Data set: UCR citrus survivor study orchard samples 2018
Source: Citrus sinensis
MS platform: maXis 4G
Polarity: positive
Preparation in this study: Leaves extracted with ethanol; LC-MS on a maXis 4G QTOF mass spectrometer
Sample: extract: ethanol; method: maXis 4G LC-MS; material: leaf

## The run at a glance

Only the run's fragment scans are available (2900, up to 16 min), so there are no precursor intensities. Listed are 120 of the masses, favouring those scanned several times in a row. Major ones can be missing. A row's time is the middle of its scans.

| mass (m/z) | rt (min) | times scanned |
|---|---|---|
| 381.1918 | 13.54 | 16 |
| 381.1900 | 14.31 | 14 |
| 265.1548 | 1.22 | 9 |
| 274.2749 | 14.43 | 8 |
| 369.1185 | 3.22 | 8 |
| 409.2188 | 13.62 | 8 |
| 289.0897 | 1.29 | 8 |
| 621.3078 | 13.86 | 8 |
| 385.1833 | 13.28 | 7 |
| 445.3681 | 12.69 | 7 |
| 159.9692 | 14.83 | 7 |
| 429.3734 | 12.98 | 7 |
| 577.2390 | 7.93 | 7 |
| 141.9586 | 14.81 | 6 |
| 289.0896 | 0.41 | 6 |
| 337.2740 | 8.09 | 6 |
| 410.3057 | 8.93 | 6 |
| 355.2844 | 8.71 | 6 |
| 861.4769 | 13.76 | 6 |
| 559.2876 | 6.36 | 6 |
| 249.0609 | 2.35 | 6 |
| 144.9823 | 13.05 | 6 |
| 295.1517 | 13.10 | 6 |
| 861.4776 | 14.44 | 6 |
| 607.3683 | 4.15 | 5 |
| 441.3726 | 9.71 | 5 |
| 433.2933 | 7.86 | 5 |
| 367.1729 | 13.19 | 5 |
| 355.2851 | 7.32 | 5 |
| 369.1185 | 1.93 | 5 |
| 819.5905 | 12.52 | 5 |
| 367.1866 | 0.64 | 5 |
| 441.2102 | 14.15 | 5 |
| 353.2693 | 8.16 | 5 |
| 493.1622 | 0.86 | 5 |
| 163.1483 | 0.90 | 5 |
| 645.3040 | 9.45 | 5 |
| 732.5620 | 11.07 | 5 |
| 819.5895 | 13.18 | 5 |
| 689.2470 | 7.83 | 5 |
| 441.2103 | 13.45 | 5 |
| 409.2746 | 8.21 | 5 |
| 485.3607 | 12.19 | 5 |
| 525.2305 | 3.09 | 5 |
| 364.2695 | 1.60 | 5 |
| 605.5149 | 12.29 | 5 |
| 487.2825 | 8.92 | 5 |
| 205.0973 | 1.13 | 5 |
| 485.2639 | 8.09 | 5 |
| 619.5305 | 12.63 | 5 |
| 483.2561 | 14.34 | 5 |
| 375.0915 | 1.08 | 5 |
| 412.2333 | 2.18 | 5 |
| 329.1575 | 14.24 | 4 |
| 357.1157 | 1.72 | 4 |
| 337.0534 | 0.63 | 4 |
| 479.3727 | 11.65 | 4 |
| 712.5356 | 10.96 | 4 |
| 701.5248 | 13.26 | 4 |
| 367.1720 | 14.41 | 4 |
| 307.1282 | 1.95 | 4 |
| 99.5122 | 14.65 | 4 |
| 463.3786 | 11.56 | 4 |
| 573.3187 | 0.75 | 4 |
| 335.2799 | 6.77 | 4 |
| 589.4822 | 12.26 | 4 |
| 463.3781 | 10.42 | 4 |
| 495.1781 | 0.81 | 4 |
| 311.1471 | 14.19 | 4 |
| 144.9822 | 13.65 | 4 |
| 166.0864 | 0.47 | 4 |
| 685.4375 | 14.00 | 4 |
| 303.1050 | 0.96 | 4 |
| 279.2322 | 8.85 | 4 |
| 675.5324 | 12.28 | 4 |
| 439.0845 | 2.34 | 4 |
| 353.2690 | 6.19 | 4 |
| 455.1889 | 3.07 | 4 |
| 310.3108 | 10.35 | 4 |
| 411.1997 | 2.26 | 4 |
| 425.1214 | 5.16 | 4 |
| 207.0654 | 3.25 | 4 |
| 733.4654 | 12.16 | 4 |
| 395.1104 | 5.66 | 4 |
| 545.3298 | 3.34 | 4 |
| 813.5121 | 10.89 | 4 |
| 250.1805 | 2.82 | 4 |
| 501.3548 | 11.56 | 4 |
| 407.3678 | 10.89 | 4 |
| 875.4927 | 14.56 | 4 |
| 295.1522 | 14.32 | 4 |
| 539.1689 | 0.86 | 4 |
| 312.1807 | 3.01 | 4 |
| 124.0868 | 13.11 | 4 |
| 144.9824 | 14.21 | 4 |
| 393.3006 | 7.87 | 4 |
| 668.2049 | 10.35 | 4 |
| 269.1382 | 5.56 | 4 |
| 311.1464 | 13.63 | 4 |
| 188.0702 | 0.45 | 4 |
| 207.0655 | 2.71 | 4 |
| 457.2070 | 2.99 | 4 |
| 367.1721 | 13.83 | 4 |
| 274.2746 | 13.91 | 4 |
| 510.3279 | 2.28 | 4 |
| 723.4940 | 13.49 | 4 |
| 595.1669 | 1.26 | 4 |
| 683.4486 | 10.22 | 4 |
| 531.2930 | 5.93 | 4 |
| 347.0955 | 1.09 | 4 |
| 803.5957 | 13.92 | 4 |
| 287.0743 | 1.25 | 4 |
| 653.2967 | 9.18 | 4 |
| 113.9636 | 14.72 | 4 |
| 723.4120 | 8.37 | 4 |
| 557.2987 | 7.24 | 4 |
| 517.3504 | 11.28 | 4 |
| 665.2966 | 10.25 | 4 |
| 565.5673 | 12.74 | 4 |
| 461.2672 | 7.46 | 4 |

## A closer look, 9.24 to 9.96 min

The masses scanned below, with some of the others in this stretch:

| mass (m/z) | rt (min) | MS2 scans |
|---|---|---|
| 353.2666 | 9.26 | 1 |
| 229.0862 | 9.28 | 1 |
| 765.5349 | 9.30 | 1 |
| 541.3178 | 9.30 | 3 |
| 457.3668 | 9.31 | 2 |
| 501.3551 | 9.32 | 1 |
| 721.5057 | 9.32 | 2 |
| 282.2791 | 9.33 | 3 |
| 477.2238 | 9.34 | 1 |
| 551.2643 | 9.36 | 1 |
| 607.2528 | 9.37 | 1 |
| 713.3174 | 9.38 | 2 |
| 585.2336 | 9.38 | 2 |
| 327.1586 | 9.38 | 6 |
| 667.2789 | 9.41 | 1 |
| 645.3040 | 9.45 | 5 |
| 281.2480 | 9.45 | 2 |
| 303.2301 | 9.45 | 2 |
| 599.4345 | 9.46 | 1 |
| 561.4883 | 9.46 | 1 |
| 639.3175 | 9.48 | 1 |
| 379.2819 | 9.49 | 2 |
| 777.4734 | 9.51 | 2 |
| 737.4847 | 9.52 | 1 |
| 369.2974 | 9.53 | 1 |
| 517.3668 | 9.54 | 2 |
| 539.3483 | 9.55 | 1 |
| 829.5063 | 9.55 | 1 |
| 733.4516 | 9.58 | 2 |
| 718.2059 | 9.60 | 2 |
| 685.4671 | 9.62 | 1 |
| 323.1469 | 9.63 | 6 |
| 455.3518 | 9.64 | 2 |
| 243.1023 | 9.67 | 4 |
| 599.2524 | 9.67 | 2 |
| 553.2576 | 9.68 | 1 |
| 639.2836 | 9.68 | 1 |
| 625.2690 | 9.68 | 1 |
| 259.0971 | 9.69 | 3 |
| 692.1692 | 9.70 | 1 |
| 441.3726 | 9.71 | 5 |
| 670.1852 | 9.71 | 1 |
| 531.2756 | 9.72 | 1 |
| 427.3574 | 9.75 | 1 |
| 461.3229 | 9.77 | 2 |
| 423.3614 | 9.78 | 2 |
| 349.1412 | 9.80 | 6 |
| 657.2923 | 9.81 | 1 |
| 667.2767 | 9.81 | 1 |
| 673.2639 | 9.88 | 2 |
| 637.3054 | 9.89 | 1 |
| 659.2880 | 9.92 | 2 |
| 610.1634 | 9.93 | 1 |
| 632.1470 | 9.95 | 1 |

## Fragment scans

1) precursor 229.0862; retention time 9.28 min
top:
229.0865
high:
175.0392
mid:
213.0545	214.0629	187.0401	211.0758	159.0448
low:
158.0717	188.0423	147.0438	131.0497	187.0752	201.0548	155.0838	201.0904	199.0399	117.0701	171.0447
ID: The ion is C14H13O3+.
Peak formulas, by exact mass:
- m/z 229.0865 C14H13O3+ (precursor)
- m/z 214.0629 C13H10O3+•
- m/z 213.0545 C13H9O3+ loss of CH4
- m/z 211.0758 C14H11O2+ loss of H2O
- m/z 201.0904 C13H13O2+ loss of CO
- m/z 201.0548 C12H9O3+ loss of C2H4
- m/z 199.0399 C12H7O3+ loss of C2H6
- m/z 187.0752 C12H11O2+ loss of C2H2O
- m/z 175.0392 C10H7O3+ loss of C4H6
- m/z 171.0447 C11H7O2+ loss of C3H6O
- m/z 159.0448 C10H7O2+ loss of C4H6O
- m/z 158.0717 C11H10O+•
- m/z 147.0438 C9H7O2+ loss of C5H6O
- m/z 131.0497 C9H7O+ loss of C5H6O2
- m/z 117.0701 C9H9+

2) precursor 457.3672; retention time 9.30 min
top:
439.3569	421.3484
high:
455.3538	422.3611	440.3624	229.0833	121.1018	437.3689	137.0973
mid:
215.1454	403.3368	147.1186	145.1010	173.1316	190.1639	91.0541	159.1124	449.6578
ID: The ion is C30H49O3+.
Possible structures for C30H48O3 [M+H]+ (probability):
- niloticin, CC(CC(O)C1OC1(C)C)C1CCC2(C)C3=CCC4C(C)(C)C(=O)CCC4(C)C3CCC12C 20%
- Meliastatin 5, C=C(C)C(O)CCC(C)C1C(O)CC2(C)C3=CCC4C(C)(C)C(=O)CCC4(C)C3CCC12C 5%
- other 75%
Peak formulas, by exact mass:
- m/z 439.3569 C30H47O2+ loss of H2O
- m/z 421.3484 C30H45O+ loss of 2 H2O
- m/z 403.3368 C30H43+ loss of 3 H2O
- m/z 173.1316 C13H17+
- m/z 145.1010 C11H13+
- m/z 121.1018 C9H13+
- m/z 91.0541 C7H7+

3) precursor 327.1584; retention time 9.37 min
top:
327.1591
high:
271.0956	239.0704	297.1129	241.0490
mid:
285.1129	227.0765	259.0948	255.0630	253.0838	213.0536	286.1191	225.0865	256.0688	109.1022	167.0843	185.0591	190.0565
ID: Likely formula C20H22O4 ([M+H]+, ion C20H23O4+).
Possible structures for C20H22O4 [M+H]+ (probability):
- Dentatin, C=CC(C)(C)c1c2c(c(OC)c3ccc(=O)oc13)C=CC(C)(C)O2 29%
- C=CC(C)(C)c1c(OC)c2c(c3ccc(=O)oc13)OC(C)(C)C=C2 17%
- other 54%
Peak formulas, by exact mass:
- m/z 327.1591 C20H23O4+ (precursor)
- m/z 297.1129 C18H17O4+ loss of C2H6
- m/z 286.1191 C17H18O4+•
- m/z 285.1129 C17H17O4+ loss of C3H6
- m/z 271.0956 C16H15O4+ loss of C4H8
- m/z 241.0490 C14H9O4+ loss of C6H14
- m/z 239.0704 C15H11O3+ loss of C5H12O
- m/z 213.0536 C13H9O3+
- m/z 185.0591 C12H9O2+

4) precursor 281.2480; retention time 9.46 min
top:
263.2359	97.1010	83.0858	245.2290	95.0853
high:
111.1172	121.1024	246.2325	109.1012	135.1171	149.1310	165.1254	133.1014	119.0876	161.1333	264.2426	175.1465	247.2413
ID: The ion is C18H33O2+. May be an in-source fragment.
Peak formulas, by exact mass:
- m/z 263.2359 C18H31O+ loss of H2O
- m/z 135.1171 C10H15+
- m/z 133.1014 C10H13+
- m/z 111.1172 C8H15+
- m/z 109.1012 C8H13+
- m/z 97.1010 C7H13+
- m/z 95.0853 C7H11+
- m/z 83.0858 C6H11+

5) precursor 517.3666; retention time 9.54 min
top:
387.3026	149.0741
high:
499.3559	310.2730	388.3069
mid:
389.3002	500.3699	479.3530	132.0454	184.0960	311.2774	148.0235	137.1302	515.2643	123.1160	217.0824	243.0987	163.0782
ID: Ion formula probably C27H53N2O5S+.
Possible structures for C27H52N2O5S [M+H]+ (probability):
- CCCCCCCCCCCCCCCC(=O)SCCNC(=O)CCNC(=O)C(O)C(C)(C)CO (in silico) 10%
- CC(C)CCCCCCCCCCCCC(=O)SCCNC(=O)CCNC(=O)C(O)C(C)(C)CO (in silico) 3%
- other 87%
Peak formulas, by exact mass:
- m/z 499.3559 C27H51N2O4S+ loss of H2O
- m/z 479.3530 C24H51N2O5S+ loss of C3H2
- m/z 310.2730 C19H36NO2+
- m/z 243.0987 C10H15N2O5+
- m/z 217.0824 C8H13N2O5+
- m/z 184.0960 C9H14NO3+
- m/z 163.0782 C7H15O2S+
- m/z 149.0741 C5H13N2OS+
- m/z 148.0235 C4H6NO5+
- m/z 123.1160 C9H15+

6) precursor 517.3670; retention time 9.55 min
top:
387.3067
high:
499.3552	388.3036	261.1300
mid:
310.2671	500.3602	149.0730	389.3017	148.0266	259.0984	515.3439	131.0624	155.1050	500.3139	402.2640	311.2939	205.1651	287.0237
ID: Ion formula probably C27H53N2O5S+.
Peak formulas, by exact mass:
- m/z 499.3552 C27H51N2O4S+ loss of H2O
- m/z 389.3017 C20H41N2O5+
- m/z 388.3036 C25H42NS+
- m/z 387.3067 C26H43S+
- m/z 311.2939 C20H39O2+
- m/z 261.1300 C16H21OS+
- m/z 259.0984 C12H19O4S+
- m/z 148.0266 C7H4N2O2+•

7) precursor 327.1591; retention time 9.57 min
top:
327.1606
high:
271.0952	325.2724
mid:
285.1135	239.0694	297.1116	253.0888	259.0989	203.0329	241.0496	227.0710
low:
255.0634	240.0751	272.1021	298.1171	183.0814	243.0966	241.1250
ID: Likely formula C20H22O4 ([M+H]+, ion C20H23O4+). This scan alone may not settle the call.
Possible structures for C20H22O4 [M+H]+ (probability):
- Dentatin, C=CC(C)(C)c1c2c(c(OC)c3ccc(=O)oc13)C=CC(C)(C)O2 30%
- Dehydrodieugenol, C=CCc1cc(OC)c(O)c(-c2cc(CC=C)cc(OC)c2O)c1 12%
- C=CCc1cc(O)c(-c2cc(OC)c(CC=C)cc2O)cc1OC 6%
- C=CCc1cc(OC)c(O)c(-c2cc(CC=C)c(O)c(OC)c2)c1 4%
- C=CCc1cc(O)c(O)c(-c2cc(CC=C)cc(OC)c2OC)c1 4%
- other 44%
Peak formulas, by exact mass:
- m/z 327.1606 C20H23O4+ (precursor)
- m/z 297.1116 C18H17O4+ loss of C2H6
- m/z 285.1135 C17H17O4+ loss of C3H6
- m/z 271.0952 C16H15O4+ loss of C4H8
- m/z 241.0496 C14H9O4+ loss of C6H14
- m/z 239.0694 C15H11O3+ loss of C5H12O
- m/z 227.0710 C14H11O3+
- m/z 203.0329 C11H7O4+

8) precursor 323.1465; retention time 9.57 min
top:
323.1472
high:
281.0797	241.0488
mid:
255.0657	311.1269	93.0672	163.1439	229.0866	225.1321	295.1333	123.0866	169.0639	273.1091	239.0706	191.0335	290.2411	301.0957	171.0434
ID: Ion formula probably C15H24NaO6+. May be an in-source fragment.

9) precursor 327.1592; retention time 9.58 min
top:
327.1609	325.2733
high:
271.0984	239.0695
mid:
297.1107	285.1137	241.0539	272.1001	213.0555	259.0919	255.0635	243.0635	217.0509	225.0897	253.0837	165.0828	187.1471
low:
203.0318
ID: The ion is C20H23O4+. This scan alone may not settle the call.

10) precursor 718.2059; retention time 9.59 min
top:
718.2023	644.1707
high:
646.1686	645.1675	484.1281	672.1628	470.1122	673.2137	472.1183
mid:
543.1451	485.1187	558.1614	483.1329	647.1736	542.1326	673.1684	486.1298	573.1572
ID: Mass differences fit C2H6O to 672.1628.

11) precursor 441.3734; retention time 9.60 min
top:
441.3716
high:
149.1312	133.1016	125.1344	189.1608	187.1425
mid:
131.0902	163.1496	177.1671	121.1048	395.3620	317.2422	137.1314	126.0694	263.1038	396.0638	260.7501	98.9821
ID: Ion formula probably C30H49O2+.

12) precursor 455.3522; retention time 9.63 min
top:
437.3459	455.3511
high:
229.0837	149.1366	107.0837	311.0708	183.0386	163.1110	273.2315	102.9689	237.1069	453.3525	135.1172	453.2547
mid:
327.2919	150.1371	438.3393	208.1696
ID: The ion is C30H47O3+. Some main peaks are unassigned, so the spectrum may be mixed.

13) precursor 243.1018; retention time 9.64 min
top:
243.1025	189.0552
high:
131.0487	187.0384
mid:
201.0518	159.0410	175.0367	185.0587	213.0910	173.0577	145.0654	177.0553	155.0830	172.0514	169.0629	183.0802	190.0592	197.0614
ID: The ion is C15H15O3+.
Peak formulas, by exact mass:
- m/z 243.1025 C15H15O3+ (precursor)
- m/z 213.0910 C14H13O2+ loss of CH2O
- m/z 189.0552 C11H9O3+ loss of C4H6
- m/z 187.0384 C11H7O3+ loss of C4H8
- m/z 185.0587 C12H9O2+ loss of C3H6O
- m/z 183.0802 C13H11O+ loss of C2H4O2
- m/z 177.0553 C10H9O3+ loss of C5H6
- m/z 145.0654 C10H9O+ loss of C5H6O2
- m/z 131.0487 C9H7O+

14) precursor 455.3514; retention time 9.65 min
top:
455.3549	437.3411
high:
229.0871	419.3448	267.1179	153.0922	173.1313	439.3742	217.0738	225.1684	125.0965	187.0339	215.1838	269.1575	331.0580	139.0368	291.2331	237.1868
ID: Mass differences fit H2O to 437.3411. Fragments with one fitting formula: 125.0965 C8H13O+.

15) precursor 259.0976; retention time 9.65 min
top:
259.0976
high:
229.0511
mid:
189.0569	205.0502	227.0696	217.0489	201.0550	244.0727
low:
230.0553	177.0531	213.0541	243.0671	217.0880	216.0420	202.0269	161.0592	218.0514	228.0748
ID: Likely formula C15H14O4 ([M+H]+, ion C15H15O4+).

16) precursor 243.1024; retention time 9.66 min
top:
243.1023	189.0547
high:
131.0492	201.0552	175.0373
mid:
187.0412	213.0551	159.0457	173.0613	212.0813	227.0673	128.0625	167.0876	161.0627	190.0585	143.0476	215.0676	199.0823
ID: The ion is C15H15O3+. This scan alone may not settle the call.
Possible structures for C15H16O4 [M+H-H2O]+ (probability):
- Auraptenol, C=C(C)C(O)Cc1c(OC)ccc2ccc(=O)oc12 13%
- other 87%
Peak formulas, by exact mass:
- m/z 243.1023 C15H15O3+ (precursor)
- m/z 213.0551 C13H9O3+ loss of C2H6
- m/z 201.0552 C12H9O3+ loss of C3H6
- m/z 189.0547 C11H9O3+ loss of C4H6
- m/z 131.0492 C9H7O+
- m/z 128.0625 C10H8+•

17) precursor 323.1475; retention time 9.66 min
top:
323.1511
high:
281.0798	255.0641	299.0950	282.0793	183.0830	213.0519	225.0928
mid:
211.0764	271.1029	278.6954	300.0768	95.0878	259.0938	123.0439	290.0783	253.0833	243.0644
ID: Unassigned.

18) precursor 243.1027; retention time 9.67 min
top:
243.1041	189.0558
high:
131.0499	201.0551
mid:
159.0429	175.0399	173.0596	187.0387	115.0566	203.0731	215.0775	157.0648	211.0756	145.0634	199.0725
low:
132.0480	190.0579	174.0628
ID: Mass differences fit CH4O to 211.0756, C3H6 to 201.0551, C5H8 to 175.0399.

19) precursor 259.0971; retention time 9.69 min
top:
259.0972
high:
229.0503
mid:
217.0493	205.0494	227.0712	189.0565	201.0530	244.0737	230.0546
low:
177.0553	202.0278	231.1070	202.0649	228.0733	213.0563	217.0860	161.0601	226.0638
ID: Likely formula C15H14O4 ([M+H]+, ion C15H15O4+).
Possible structures for C15H14O4 [M+H]+ (probability):
- Xanthoxyletin, COc1c2c(cc3oc(=O)ccc13)OC(C)(C)C=C2 24%
- 5-Methoxyseselin, COc1cc2c(c3oc(=O)ccc13)C=CC(C)(C)O2 7%
- other 69%
Peak formulas, by exact mass:
- m/z 259.0972 C15H15O4+ (precursor)
- m/z 244.0737 C14H12O4+•
- m/z 229.0503 C13H9O4+ loss of C2H6
- m/z 227.0712 C14H11O3+ loss of CH4O
- m/z 217.0860 C13H13O3+ loss of C2H2O
- m/z 217.0493 C12H9O4+ loss of C3H6
- m/z 205.0494 C11H9O4+ loss of C4H6
- m/z 177.0553 C10H9O3+ loss of C5H6O
- m/z 161.0601 C10H9O2+ loss of C5H6O2

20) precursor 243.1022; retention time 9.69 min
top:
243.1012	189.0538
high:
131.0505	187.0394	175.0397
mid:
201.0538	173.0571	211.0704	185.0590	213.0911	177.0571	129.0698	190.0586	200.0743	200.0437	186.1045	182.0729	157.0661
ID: The ion is C15H15O3+. Likely class: Coumarins and derivatives.
Peak formulas, by exact mass:
- m/z 243.1012 C15H15O3+ (precursor)
- m/z 213.0911 C14H13O2+ loss of CH2O
- m/z 201.0538 C12H9O3+ loss of C3H6
- m/z 189.0538 C11H9O3+ loss of C4H6
- m/z 187.0394 C11H7O3+ loss of C4H8
- m/z 185.0590 C12H9O2+ loss of C3H6O
- m/z 175.0397 C10H7O3+ loss of C5H8
- m/z 129.0698 C10H9+

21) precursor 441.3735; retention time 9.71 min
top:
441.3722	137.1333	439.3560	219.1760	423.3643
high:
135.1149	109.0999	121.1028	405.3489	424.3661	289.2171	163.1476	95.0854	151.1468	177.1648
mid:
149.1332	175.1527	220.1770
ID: Likely formula C30H48O2 ([M+H]+, ion C30H49O2+).

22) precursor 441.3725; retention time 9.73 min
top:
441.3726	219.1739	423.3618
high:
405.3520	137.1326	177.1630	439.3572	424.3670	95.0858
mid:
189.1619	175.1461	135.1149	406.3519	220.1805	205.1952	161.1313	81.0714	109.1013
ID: Likely formula C30H48O2 ([M+H]+, ion C30H49O2+).
Peak formulas, by exact mass:
- m/z 441.3726 C30H49O2+ (precursor)
- m/z 423.3618 C30H47O+ loss of H2O
- m/z 405.3520 C30H45+ loss of 2 H2O
- m/z 219.1739 C15H23O+
- m/z 205.1952 C15H25+
- m/z 177.1630 C13H21+
- m/z 137.1326 C10H17+
- m/z 109.1013 C8H13+
- m/z 95.0858 C7H11+

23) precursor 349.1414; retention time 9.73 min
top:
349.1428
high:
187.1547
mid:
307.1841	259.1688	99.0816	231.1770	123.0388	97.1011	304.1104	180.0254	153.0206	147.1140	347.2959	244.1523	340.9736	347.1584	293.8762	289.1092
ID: Ion formula probably C20H22NaO4+. This scan alone may not settle the call.

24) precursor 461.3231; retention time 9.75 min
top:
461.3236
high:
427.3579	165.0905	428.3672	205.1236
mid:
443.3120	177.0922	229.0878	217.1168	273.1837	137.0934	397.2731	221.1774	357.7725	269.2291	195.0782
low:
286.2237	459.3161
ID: Mass differences fit H2O to 443.3120.

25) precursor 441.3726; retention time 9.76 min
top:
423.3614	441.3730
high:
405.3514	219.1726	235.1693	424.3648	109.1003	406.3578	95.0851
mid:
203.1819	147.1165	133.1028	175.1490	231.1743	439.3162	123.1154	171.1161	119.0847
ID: Likely formula C30H48O2 ([M+H]+, ion C30H49O2+).
Peak formulas, by exact mass:
- m/z 441.3730 C30H49O2+ (precursor)
- m/z 423.3614 C30H47O+ loss of H2O
- m/z 406.3578 C30H46+•
- m/z 405.3514 C30H45+ loss of 2 H2O
- m/z 235.1693 C15H23O2+
- m/z 231.1743 C16H23O+
- m/z 175.1490 C13H19+
- m/z 171.1161 C13H15+
- m/z 147.1165 C11H15+
- m/z 119.0847 C9H11+
- m/z 109.1003 C8H13+
- m/z 95.0851 C7H11+

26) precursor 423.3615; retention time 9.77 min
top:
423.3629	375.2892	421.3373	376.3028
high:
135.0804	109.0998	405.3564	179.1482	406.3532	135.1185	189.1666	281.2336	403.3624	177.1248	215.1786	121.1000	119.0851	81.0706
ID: Ion formula probably C30H47O+. This ion alone may not settle the call. Some main peaks are unassigned, so the spectrum may be mixed.

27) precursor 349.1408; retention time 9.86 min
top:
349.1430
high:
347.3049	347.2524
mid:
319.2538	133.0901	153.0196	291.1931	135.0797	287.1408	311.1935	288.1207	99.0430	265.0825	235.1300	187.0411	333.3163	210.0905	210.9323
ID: Ion formula probably C20H22NaO4+. This scan alone may not settle the call.

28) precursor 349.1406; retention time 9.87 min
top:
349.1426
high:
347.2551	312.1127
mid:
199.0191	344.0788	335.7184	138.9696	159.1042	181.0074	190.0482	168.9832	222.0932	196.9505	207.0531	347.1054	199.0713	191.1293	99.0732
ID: Ion formula probably C20H22NaO4+. This scan alone may not settle the call.

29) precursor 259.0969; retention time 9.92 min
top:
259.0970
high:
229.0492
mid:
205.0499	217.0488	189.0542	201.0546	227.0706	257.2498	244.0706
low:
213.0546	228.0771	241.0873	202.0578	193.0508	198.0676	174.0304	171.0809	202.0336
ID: The ion is C15H15O4+.
Peak formulas, by exact mass:
- m/z 259.0970 C15H15O4+ (precursor)
- m/z 229.0492 C13H9O4+ loss of C2H6
- m/z 228.0771 C14H12O3+•
- m/z 227.0706 C14H11O3+ loss of CH4O
- m/z 217.0488 C12H9O4+ loss of C3H6
- m/z 213.0546 C13H9O3+ loss of C2H6O
- m/z 205.0499 C11H9O4+ loss of C4H6
- m/z 201.0546 C12H9O3+ loss of C3H6O
- m/z 189.0542 C11H9O3+ loss of C4H6O
- m/z 171.0809 C12H11O+ loss of C3H4O3

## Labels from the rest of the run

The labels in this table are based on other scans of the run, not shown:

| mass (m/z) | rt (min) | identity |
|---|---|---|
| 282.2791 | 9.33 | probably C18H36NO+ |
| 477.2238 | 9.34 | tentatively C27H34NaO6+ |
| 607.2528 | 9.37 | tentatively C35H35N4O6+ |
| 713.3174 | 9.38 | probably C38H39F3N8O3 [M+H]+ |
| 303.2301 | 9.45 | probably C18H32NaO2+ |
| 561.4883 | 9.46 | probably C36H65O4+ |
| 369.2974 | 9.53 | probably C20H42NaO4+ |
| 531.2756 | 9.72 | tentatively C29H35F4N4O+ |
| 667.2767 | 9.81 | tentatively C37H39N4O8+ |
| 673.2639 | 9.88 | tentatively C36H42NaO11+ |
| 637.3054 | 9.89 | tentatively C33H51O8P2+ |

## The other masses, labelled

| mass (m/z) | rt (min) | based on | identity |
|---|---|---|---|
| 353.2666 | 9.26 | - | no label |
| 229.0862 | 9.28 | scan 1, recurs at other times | C14H13O3+ (perhaps background, or a peak's tail) |
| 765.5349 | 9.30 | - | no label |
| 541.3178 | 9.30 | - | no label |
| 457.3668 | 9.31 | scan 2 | C30H49O3+ |
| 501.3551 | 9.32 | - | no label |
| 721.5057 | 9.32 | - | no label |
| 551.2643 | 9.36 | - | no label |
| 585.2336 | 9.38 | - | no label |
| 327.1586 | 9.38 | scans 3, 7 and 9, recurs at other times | probably C20H22O4 [M+H]+ (perhaps background, or a peak's tail) |
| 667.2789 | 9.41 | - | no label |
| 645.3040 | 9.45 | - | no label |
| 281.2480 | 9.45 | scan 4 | C18H33O2+ |
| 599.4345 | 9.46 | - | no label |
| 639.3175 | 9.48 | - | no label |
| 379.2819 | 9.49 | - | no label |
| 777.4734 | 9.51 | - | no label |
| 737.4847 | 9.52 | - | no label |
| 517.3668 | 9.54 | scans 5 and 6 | tentatively C27H53N2O5S+ |
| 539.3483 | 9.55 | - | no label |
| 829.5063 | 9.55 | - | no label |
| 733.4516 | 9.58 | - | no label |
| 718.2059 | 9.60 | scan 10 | no label |
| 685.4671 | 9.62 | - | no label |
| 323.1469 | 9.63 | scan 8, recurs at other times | tentatively C15H24NaO6+ (perhaps background, or a peak's tail) |
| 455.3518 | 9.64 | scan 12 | probably C30H47O3+ (the spectrum may be mixed) |
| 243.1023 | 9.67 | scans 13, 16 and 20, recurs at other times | C15H15O3+ (perhaps background, or a peak's tail) |
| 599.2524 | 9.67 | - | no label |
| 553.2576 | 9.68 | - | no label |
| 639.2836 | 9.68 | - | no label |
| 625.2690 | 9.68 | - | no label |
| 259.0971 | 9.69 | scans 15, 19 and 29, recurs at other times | probably C15H14O4 [M+H]+ (perhaps background, or a peak's tail) |
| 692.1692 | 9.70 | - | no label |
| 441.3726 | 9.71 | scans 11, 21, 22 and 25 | probably C30H48O2 [M+H]+ |
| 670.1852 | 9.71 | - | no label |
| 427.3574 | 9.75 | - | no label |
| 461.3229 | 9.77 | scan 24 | no label |
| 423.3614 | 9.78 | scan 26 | tentatively C30H47O+ (the spectrum may be mixed) |
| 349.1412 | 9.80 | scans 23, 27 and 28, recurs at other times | tentatively C20H22NaO4+ (perhaps background, or a peak's tail) |
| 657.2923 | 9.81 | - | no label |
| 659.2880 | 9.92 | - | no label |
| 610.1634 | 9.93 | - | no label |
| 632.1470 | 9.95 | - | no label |